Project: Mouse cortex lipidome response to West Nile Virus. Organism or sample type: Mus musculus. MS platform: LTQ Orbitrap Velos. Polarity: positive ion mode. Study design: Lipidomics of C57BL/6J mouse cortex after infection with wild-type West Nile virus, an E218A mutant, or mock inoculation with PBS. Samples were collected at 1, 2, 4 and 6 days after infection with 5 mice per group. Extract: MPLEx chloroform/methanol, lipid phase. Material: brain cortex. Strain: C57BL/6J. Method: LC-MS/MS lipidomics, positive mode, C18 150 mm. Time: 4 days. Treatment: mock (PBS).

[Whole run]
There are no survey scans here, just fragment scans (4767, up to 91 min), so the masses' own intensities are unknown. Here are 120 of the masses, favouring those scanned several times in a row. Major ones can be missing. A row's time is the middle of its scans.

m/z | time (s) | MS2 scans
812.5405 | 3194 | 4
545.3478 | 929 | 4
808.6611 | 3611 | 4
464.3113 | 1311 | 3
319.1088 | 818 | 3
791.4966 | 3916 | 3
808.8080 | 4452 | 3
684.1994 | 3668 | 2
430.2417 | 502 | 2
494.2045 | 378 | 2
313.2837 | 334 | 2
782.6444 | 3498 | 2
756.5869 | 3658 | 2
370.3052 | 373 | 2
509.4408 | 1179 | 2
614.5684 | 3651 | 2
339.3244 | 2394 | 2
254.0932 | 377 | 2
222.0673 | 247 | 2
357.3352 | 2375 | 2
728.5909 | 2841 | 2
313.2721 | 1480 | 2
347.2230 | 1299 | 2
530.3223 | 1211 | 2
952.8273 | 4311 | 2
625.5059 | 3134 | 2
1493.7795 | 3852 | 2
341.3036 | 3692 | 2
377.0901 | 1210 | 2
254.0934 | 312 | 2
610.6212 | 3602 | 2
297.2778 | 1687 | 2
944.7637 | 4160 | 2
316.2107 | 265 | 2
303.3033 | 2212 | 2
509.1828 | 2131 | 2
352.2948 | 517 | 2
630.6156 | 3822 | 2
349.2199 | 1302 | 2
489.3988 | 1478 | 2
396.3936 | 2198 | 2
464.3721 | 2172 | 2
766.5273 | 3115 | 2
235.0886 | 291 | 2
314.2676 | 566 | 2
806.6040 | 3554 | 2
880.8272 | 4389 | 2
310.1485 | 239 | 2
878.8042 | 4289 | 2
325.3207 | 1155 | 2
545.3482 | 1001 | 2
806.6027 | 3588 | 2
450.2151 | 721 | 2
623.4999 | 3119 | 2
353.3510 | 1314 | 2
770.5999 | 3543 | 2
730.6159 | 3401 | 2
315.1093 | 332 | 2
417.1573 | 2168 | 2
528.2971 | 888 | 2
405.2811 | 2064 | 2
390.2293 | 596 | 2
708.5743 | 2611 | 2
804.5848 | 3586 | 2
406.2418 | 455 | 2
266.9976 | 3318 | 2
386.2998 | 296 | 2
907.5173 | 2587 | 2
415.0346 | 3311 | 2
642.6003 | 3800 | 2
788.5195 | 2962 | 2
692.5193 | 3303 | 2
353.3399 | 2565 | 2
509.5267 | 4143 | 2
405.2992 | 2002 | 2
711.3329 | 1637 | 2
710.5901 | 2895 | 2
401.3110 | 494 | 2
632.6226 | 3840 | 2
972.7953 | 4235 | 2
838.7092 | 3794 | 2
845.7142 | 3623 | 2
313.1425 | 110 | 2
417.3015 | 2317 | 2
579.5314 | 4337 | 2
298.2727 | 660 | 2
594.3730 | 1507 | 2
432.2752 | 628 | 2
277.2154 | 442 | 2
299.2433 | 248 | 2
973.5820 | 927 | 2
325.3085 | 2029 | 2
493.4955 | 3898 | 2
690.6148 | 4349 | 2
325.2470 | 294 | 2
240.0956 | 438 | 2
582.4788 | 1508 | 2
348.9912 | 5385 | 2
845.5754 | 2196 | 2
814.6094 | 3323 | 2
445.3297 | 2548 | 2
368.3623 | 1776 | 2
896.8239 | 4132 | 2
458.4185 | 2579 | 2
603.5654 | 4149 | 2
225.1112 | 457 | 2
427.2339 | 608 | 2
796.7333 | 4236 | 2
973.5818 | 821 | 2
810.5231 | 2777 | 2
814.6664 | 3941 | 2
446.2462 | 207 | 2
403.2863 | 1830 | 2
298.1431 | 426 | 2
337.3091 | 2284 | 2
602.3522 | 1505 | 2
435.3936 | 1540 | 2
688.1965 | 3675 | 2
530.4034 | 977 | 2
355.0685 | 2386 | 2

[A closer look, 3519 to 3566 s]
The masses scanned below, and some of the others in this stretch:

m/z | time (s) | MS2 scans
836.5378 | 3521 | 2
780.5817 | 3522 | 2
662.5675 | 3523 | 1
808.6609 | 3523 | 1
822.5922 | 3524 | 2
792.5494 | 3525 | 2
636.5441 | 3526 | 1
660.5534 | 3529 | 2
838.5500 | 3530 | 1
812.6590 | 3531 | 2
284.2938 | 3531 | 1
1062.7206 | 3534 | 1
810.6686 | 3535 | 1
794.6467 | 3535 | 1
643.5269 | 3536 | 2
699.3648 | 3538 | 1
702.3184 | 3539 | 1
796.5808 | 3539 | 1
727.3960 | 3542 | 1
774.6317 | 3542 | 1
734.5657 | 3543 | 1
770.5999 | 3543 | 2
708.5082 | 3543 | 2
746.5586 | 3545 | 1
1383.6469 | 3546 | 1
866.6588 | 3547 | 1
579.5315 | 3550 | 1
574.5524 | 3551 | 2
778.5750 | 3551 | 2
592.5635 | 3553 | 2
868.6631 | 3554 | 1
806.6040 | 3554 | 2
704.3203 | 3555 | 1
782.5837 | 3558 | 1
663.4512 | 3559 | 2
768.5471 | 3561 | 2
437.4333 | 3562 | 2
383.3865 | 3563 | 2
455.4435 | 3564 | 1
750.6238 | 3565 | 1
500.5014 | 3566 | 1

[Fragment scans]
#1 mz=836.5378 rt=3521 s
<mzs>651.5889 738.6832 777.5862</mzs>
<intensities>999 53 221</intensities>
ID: The ion is C46H79NO10P+. A better scan would help confirm this.

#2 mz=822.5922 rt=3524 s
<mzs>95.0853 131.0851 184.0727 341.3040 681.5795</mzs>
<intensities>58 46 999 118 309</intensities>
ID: Ion formula probably C47H85NO8P+. Likely class: Glycerophospholipids.
Annotated peaks:
681.5795 C45H77O4+
341.3040 C21H41O3+
184.0727 C5H15NO4P+
131.0851 C10H11+
95.0853 C7H11+

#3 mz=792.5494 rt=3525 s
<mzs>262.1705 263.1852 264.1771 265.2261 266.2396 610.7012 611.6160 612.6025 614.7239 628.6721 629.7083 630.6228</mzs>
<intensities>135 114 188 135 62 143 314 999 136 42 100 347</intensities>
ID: The ion is C45H79NO8P+. A better scan would help confirm this.

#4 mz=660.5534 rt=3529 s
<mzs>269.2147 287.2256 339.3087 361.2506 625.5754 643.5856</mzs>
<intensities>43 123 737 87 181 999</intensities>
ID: Ion formula probably C41H74NO5+. Much of the strong signal is not assigned to this ion.

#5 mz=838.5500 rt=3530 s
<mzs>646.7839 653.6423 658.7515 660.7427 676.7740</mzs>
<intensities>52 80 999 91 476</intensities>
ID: Ion formula probably C46H79NO10P+. What was isolated is the M+2 isotope of that ion.

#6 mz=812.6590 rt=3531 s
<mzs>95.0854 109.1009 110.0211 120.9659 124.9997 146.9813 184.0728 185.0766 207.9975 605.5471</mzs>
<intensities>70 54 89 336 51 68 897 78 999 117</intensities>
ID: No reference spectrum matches. Formula: undetermined. Low-mass fragments fit 109.1009 C8H13+, 95.0854 C7H11+.

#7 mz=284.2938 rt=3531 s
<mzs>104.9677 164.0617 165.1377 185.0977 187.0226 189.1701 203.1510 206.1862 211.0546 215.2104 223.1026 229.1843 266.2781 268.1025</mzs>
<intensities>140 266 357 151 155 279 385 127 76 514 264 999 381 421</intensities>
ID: Ion formula probably C18H38NO+.

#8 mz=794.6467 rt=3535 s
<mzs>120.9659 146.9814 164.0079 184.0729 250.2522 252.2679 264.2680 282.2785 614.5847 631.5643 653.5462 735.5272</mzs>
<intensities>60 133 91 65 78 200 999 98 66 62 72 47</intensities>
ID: Level 3: HexCer 18:1;O2/23:2 | C47H87NO8 | [M+H]+. Double-bond positions are not determined.
Annotated peaks:
631.5643 C41H75O4+
614.5847 C41H76NO2+
282.2785 C18H36NO+
264.2680 C18H34N+
252.2679 C17H34N+
250.2522 C17H32N+

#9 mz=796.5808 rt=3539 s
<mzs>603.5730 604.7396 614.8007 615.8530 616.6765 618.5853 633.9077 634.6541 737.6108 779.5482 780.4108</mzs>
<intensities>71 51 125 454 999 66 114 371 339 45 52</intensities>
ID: The ion is C45H83NO8P+. A better scan would help confirm this. Much of the strong signal is not assigned to this ion.

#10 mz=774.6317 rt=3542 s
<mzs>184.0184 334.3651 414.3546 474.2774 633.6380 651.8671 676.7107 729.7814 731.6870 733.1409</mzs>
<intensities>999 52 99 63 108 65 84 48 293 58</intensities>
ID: Ion formula probably C44H89NO7P+. A better scan would help confirm this.

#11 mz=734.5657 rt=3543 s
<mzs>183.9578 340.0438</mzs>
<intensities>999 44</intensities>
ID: The ion is C40H81NO8P+. A better scan would help confirm this.

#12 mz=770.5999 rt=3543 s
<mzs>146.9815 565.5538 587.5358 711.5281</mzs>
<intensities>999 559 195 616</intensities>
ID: Ion formula probably C42H86NNaO7P+. Likely class: Glycerophospholipids. A better scan would help confirm this.
Annotated peaks:
711.5281 C39H77NaO7P+ (loss of C3H9N)
565.5538 C37H73O3+
146.9815 C2H5NaO4P+

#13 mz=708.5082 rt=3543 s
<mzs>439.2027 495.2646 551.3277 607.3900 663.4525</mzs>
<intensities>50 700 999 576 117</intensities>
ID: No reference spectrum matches. Tentative formulas, best first: C44H71NO4P+ 0.12. Precursor loses C2H7N to 663.4525.

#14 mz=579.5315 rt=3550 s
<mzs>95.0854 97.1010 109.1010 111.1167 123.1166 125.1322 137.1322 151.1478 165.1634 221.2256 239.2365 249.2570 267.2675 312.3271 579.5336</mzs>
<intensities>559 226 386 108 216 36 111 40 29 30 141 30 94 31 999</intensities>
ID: Ion formula probably C37H71O4+.
Annotated peaks:
579.5336 C37H71O4+ (precursor)
267.2675 C18H35O+
249.2570 C18H33+
239.2365 C16H31O+
221.2256 C16H29+
165.1634 C12H21+
151.1478 C11H19+
137.1322 C10H17+
125.1322 C9H17+
123.1166 C9H15+
111.1167 C8H15+
109.1010 C8H13+
97.1010 C7H13+
95.0854 C7H11+

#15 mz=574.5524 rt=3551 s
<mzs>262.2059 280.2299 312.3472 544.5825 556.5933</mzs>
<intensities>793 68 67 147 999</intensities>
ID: The ion is C38H72NO2+. A better scan would help confirm this. Much of the strong signal is not assigned to this ion.

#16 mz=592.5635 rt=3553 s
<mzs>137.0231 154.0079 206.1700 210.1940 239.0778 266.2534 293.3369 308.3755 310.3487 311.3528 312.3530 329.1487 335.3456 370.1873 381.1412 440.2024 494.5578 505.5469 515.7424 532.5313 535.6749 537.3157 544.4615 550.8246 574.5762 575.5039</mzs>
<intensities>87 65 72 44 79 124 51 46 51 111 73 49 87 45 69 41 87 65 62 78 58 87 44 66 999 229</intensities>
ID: The ion is C38H74NO3+. A better scan would help confirm this.

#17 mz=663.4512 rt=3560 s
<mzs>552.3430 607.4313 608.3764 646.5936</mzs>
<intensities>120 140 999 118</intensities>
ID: The ion is C42H64O4P+. A better scan would help confirm this. Much of the strong signal is not assigned to this ion.

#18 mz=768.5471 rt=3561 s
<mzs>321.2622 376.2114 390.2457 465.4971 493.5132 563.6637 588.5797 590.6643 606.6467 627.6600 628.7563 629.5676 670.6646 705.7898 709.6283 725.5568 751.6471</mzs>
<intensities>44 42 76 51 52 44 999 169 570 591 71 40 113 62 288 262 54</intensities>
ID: The ion is C41H80NNaO8P+. A better scan would help confirm this. Much of the strong signal is not assigned to this ion.

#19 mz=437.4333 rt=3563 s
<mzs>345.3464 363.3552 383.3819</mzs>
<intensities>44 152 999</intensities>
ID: Ion formula probably C29H57O2+. This ion alone may not settle the call. Much of the strong signal is not assigned to this ion.

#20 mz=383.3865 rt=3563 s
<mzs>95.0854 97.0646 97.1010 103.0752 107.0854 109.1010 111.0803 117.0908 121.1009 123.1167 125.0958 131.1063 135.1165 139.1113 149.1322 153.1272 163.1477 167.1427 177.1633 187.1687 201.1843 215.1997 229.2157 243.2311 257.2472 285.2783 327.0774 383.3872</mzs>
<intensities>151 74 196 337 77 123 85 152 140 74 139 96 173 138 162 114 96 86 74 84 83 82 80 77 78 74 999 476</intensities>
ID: C25H51O2+; most likely C25H50O2 as [M+H]+. No structure assigned. Likely class: Fatty Acyls.
Annotated peaks:
383.3872 C25H51O2+ (precursor)
285.2783 C18H37O2+ (loss of C7H14)
257.2472 C16H33O2+
243.2311 C15H31O2+
229.2157 C14H29O2+
215.1997 C13H27O2+
201.1843 C12H25O2+
187.1687 C11H23O2+
177.1633 C13H21+
167.1427 C11H19O+
163.1477 C12H19+
153.1272 C10H17O+
149.1322 C11H17+
139.1113 C9H15O+
135.1165 C10H15+
131.1063 C7H15O2+
125.0958 C8H13O+
123.1167 C9H15+
121.1009 C9H13+
117.0908 C6H13O2+
111.0803 C7H11O+
109.1010 C8H13+
107.0854 C8H11+
103.0752 C5H11O2+
97.1010 C7H13+
97.0646 C6H9O+
95.0854 C7H11+
Chance of each structure for C25H50O2 [M+H]+:
Methyl tetracosanoate, CCCCCCCCCCCCCCCCCCCCCCCC(=O)OC 0.38
other 0.62

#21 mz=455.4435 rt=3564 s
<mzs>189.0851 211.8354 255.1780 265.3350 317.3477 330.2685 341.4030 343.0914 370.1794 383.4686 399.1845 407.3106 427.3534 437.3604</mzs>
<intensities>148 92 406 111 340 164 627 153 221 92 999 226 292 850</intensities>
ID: Ion formula probably C29H59O3+. A better scan would help confirm this. Much of the strong signal is not assigned to this ion.

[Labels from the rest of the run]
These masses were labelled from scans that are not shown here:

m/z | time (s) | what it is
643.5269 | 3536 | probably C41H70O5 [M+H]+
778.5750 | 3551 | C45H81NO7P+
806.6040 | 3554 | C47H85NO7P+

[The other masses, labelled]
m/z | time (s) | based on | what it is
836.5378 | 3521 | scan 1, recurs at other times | probably C46H79NO10P+ (perhaps background, or a peak's tail)
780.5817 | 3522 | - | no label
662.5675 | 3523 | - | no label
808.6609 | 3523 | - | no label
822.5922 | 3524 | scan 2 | tentatively C47H85NO8P+
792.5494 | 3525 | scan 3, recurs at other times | probably C45H79NO8P+ (perhaps background, or a peak's tail)
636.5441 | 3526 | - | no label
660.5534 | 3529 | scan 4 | tentatively C41H74NO5+ (the spectrum may be mixed)
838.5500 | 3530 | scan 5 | perhaps an isotope peak of C46H79NO10P+
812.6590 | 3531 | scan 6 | no label
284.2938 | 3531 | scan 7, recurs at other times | tentatively C18H38NO+ (perhaps background, or a peak's tail)
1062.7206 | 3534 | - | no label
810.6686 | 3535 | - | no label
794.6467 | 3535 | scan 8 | HexCer 18:1;O2/23:2, C47H87NO8 [M+H]+
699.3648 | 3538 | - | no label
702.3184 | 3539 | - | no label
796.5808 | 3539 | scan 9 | probably C45H83NO8P+ (the spectrum may be mixed)
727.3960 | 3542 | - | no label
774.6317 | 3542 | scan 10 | tentatively C44H89NO7P+
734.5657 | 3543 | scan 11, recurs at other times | probably C40H81NO8P+ (perhaps background, or a peak's tail)
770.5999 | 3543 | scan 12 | tentatively C42H86NNaO7P+
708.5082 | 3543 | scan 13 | no label
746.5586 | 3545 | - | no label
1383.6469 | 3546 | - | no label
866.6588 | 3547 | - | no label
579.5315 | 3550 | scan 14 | tentatively C37H71O4+
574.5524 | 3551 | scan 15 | probably C38H72NO2+ (the spectrum may be mixed)
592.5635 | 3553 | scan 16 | probably C38H74NO3+
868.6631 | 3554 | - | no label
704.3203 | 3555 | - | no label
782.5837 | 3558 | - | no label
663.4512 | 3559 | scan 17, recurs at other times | probably C42H64O4P+ (the spectrum may be mixed) (perhaps background, or a peak's tail)
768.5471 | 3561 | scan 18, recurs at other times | probably C41H80NNaO8P+ (the spectrum may be mixed) (perhaps background, or a peak's tail)
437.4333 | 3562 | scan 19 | tentatively C29H57O2+ (the spectrum may be mixed)
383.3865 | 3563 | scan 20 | probably C25H50O2 [M+H]+
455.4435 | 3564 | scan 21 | tentatively C29H59O3+ (the spectrum may be mixed)
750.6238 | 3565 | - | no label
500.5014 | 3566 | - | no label